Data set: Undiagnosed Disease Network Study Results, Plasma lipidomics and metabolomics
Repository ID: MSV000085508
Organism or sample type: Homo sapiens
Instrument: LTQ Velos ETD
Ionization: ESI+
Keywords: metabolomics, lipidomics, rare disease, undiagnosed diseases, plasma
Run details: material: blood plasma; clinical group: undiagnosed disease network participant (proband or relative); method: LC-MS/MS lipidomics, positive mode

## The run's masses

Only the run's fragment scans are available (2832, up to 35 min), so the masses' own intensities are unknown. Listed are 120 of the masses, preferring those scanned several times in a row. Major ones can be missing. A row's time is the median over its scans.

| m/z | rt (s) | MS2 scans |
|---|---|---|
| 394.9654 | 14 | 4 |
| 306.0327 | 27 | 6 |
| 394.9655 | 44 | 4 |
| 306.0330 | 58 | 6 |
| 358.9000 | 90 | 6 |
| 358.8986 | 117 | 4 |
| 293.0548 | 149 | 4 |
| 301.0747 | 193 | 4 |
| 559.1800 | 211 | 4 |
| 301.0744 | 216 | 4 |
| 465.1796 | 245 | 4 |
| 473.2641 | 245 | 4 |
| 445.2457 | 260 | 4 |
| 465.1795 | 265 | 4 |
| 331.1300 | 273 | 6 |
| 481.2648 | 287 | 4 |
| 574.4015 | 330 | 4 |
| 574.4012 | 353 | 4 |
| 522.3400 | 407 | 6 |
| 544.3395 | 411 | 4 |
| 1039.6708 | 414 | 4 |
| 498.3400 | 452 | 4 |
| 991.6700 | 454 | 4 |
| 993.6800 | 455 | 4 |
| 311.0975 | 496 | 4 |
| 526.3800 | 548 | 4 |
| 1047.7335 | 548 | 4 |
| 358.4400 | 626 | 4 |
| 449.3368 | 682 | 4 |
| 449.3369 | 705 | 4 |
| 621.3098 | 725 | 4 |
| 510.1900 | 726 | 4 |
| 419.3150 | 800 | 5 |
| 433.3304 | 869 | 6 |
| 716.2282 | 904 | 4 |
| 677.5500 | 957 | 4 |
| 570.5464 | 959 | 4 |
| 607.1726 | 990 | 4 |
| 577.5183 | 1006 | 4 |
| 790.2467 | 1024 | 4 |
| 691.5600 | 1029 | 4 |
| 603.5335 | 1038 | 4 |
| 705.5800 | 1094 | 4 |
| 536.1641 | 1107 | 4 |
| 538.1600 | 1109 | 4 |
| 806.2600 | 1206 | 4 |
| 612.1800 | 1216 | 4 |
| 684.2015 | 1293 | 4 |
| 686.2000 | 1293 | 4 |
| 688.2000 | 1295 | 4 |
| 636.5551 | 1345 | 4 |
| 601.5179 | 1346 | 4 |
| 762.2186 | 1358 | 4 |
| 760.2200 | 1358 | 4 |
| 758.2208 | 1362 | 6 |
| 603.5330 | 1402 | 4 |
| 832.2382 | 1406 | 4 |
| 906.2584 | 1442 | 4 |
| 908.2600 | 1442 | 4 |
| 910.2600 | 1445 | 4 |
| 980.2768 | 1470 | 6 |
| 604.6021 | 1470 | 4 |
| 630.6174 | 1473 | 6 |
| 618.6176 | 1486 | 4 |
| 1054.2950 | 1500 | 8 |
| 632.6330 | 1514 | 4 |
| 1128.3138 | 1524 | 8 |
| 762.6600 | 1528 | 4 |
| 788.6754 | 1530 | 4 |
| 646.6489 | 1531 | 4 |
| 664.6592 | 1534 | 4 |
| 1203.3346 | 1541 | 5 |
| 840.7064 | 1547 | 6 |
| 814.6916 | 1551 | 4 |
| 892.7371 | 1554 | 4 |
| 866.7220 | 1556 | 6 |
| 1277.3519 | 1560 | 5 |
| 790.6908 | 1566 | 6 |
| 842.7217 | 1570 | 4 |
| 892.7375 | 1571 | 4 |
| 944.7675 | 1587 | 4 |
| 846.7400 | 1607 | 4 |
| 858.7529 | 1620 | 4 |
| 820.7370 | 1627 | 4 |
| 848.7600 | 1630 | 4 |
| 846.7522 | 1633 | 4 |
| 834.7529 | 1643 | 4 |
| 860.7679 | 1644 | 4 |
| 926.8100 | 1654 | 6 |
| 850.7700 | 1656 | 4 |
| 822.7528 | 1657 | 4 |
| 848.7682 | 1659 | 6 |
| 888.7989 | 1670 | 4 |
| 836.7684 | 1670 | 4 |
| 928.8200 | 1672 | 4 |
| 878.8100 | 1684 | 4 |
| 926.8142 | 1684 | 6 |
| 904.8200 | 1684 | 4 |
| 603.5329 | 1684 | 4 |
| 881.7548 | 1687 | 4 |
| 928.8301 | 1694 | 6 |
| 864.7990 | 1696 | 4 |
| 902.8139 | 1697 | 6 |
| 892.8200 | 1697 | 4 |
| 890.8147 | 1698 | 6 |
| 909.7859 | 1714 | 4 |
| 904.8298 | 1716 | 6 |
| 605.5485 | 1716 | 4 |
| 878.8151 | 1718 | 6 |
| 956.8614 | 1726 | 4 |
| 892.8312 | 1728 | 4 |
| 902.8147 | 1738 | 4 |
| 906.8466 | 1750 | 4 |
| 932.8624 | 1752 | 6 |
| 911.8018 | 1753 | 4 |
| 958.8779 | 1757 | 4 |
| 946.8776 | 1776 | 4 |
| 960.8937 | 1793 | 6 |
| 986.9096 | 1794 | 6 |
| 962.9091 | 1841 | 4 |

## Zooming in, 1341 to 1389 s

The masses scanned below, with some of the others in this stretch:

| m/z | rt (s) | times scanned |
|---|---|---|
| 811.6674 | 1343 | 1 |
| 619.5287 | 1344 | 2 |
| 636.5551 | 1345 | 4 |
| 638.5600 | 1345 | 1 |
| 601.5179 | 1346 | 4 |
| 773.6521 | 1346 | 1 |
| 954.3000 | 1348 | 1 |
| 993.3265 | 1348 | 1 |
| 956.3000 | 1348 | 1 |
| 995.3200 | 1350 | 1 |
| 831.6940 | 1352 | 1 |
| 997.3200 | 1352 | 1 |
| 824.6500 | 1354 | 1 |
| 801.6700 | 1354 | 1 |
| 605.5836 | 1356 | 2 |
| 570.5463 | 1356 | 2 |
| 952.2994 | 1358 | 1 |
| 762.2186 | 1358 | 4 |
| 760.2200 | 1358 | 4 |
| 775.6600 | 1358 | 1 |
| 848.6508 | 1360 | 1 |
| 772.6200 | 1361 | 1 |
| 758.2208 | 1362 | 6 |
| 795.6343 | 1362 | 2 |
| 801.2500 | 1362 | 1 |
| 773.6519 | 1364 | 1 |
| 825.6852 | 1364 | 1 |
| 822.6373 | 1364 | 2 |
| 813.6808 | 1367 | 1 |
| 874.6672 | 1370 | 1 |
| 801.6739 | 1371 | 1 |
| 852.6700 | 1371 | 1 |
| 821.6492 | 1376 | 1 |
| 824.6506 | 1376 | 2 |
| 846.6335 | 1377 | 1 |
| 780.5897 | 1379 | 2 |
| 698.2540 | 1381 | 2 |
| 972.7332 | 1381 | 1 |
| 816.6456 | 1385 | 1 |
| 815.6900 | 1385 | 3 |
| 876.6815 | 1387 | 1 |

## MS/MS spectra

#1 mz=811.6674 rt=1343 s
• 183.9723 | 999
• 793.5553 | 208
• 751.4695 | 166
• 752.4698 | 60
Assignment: Best ion formula, uncertain: C47H92N2O6P+. This scan alone may not settle the call. Much of the strong signal is not assigned to this ion.

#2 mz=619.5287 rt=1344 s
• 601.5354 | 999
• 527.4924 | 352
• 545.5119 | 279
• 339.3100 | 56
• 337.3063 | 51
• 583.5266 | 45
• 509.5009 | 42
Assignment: Best ion formula, uncertain: C39H71O5+. This scan alone may not settle the call. Much of the strong signal is not assigned to this ion.

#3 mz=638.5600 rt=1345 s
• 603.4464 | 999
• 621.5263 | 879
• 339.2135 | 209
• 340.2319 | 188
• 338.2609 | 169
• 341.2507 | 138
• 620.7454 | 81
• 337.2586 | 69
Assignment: Best ion formula, uncertain: C39H74NO5+. The selected precursor is its M+2 isotope peak.

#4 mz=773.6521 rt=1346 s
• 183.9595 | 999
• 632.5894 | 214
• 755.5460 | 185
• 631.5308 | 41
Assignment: Composition C44H90N2O6P+; not identified further. This scan alone may not settle the call. Much of the strong signal is not assigned to this ion.

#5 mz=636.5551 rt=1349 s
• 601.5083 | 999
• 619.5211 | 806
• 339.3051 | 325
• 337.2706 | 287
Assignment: Best ion formula, uncertain: C39H74NO5+.

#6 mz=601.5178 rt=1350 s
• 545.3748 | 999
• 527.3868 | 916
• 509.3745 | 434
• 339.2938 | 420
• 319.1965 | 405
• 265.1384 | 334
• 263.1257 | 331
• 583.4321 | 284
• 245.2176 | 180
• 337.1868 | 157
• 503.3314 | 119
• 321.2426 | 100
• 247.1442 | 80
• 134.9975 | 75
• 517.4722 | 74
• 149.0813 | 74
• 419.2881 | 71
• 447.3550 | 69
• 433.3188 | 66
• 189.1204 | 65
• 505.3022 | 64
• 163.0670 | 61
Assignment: Best ion formula, uncertain: C39H69O4+. This scan alone may not settle the call. Much of the strong signal is not assigned to this ion.

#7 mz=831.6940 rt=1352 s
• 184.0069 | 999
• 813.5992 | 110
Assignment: Likely formula C47H95N2O7P ([M+H]+, ion C47H96N2O7P+). This scan alone may not settle the call.

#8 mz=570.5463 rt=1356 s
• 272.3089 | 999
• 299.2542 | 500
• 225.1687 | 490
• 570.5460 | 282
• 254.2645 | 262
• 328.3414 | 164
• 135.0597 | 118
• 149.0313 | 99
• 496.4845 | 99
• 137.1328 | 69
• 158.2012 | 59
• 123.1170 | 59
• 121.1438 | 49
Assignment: By mass alone: 137.1328 C10H17+, 123.1170 C9H15+. Formula: undetermined. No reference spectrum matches.

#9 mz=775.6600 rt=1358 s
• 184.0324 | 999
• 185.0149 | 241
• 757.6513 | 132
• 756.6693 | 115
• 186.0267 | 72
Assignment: Best ion formula, uncertain: C44H90N2O6P+. The selected precursor is its M+2 isotope peak.

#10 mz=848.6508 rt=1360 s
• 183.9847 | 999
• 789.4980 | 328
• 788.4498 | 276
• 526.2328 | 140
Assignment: Composition C50H91NO7P+; not identified further. This scan alone may not settle the call. Much of the strong signal is not assigned to this ion.

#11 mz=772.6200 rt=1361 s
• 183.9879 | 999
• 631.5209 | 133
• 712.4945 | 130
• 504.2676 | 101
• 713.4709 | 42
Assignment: Best ion formula, uncertain: C44H87NO7P+. This scan alone may not settle the call.

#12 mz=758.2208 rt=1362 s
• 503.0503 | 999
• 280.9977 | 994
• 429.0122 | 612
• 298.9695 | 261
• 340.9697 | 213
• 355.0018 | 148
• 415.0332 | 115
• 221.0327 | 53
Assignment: Likely siloxane background ion. This scan alone may not settle the call.

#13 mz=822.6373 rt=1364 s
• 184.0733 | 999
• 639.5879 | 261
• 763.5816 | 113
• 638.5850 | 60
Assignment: Tentatively the lipid PC O-40:5 (C48H88NO7P, [M+H]+).
Annotated peaks:
- m/z 184.0733 C5H15NO4P+
- m/z 638.5850 C43H76NO2+ loss of C5H13O5P
- m/z 639.5879 C47H75+

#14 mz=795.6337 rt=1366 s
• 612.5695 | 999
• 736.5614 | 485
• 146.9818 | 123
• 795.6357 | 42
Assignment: Likely formula C44H89N2O6P ([M+Na]+, ion C44H89N2NaO6P+). Likely class: Sphingolipids.
Annotated peaks:
- m/z 146.9818 C2H5NaO4P+
- m/z 736.5614 C41H80NNaO6P+ loss of C3H9N
- m/z 795.6357 C44H89N2NaO6P+ precursor

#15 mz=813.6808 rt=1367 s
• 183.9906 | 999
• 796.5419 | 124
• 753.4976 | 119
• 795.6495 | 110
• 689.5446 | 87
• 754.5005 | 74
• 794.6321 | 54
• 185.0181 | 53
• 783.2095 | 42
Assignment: Best ion formula, uncertain: C47H94N2O6P+. This scan alone may not settle the call.

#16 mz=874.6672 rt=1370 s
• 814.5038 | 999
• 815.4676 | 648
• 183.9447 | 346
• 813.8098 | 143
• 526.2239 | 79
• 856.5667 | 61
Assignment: Best ion formula, uncertain: C52H93NO7P+. This scan alone may not settle the call. Much of the strong signal is not assigned to this ion.

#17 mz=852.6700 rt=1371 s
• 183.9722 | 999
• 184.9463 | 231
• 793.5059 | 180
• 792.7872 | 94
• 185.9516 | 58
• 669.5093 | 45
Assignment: Best ion formula, uncertain: C50H93NO7P+. The selected precursor is its M+2 isotope peak.

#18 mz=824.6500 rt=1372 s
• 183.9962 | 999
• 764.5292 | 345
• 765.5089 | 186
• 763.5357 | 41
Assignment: Best ion formula, uncertain: C48H91NO7P+. This scan alone may not settle the call.

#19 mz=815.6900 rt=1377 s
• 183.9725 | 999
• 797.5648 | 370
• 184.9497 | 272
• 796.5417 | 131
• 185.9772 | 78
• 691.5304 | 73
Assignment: Best ion formula, uncertain: C47H94N2O6P+. The selected precursor is its M+2 isotope peak.

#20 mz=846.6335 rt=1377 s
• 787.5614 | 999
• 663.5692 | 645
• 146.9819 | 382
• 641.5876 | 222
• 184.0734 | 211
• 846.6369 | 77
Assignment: Best ion formula, uncertain: C48H90NNaO7P+. This ion alone may not settle the call.
Annotated peaks:
- m/z 146.9819 C2H5NaO4P+
- m/z 641.5876 C43H77O3+
- m/z 787.5614 C45H81NaO7P+ loss of C3H9N
- m/z 846.6369 C48H90NNaO7P+ precursor

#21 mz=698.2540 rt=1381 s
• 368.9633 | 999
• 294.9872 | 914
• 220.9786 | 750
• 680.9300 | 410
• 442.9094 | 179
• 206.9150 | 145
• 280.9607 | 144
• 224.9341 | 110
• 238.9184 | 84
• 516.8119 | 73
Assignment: Likely siloxane background ion. This scan alone may not settle the call.

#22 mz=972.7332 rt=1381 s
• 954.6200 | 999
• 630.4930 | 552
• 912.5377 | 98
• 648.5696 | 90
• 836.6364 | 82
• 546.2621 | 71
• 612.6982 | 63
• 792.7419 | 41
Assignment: Best ion formula, uncertain: C54H102NO13+. This scan alone may not settle the call. Much of the strong signal is not assigned to this ion.

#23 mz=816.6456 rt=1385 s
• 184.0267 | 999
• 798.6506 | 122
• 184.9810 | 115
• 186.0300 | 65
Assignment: Composition C46H91NO8P+; not identified further. This scan alone may not settle the call.

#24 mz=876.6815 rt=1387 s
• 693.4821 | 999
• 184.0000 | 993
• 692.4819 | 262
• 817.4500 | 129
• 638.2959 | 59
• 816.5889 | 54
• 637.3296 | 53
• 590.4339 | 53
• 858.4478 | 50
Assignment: Tentatively the lipid PC O-44:6 (C52H94NO7P, [M+H]+). This scan alone may not settle the call.
Annotated peaks:
- m/z 184.0000 C3H7NO6P+
- m/z 590.4339 C35H61NO4P+
- m/z 693.4821 C40H70O7P+ loss of C12H25N

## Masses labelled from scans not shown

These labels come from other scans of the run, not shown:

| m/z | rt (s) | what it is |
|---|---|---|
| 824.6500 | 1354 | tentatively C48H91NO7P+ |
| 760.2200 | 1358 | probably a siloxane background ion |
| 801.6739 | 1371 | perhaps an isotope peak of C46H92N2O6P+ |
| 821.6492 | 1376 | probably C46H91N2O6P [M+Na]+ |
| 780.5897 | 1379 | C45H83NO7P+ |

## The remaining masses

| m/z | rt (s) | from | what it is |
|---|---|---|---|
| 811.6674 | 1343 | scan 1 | tentatively C47H92N2O6P+ (the spectrum may be mixed) |
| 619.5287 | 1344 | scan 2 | tentatively C39H71O5+ (the spectrum may be mixed) |
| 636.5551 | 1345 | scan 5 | tentatively C39H74NO5+ |
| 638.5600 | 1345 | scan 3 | perhaps an isotope peak of C39H74NO5+ |
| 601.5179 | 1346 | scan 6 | tentatively C39H69O4+ (the spectrum may be mixed) |
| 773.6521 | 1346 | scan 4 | probably C44H90N2O6P+ (the spectrum may be mixed) |
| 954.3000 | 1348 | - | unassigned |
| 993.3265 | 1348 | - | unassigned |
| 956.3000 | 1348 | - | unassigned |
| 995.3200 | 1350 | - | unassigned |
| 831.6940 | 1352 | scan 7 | probably C47H95N2O7P [M+H]+ |
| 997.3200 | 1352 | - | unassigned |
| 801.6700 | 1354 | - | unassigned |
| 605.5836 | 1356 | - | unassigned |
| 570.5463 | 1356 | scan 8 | unassigned |
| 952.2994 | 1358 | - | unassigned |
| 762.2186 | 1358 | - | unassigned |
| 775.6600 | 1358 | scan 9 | perhaps an isotope peak of C44H90N2O6P+ |
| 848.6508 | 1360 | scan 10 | probably C50H91NO7P+ (the spectrum may be mixed) |
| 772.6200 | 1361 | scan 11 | tentatively C44H87NO7P+ |
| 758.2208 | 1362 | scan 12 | probably a siloxane background ion |
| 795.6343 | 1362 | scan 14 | probably C44H89N2O6P [M+Na]+ |
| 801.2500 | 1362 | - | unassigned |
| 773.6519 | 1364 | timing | probably [M+H]+ of the molecule that gives 795.6343 (C44H89N2O6P) |
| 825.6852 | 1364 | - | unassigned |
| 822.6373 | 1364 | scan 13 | tentatively PC O-40:5, C48H88NO7P [M+H]+ |
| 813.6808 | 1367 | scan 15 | tentatively C47H94N2O6P+ |
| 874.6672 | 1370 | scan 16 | tentatively C52H93NO7P+ (the spectrum may be mixed) |
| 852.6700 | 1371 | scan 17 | perhaps an isotope peak of C50H93NO7P+ |
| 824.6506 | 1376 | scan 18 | tentatively C48H91NO7P+ |
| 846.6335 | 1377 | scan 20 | tentatively C48H90NNaO7P+ |
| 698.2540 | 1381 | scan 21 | probably a siloxane background ion |
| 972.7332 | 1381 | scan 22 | tentatively C54H102NO13+ (the spectrum may be mixed) |
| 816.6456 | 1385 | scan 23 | probably C46H91NO8P+ |
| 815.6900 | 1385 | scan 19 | perhaps an isotope peak of C47H94N2O6P+ |
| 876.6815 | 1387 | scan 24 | tentatively PC O-44:6, C52H94NO7P [M+H]+ |

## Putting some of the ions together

- At 1362 s, 2 masses probably come from one molecule, C44H89N2O6P: 795.6343 [M+Na]+ and 773.6519 [M+H]+.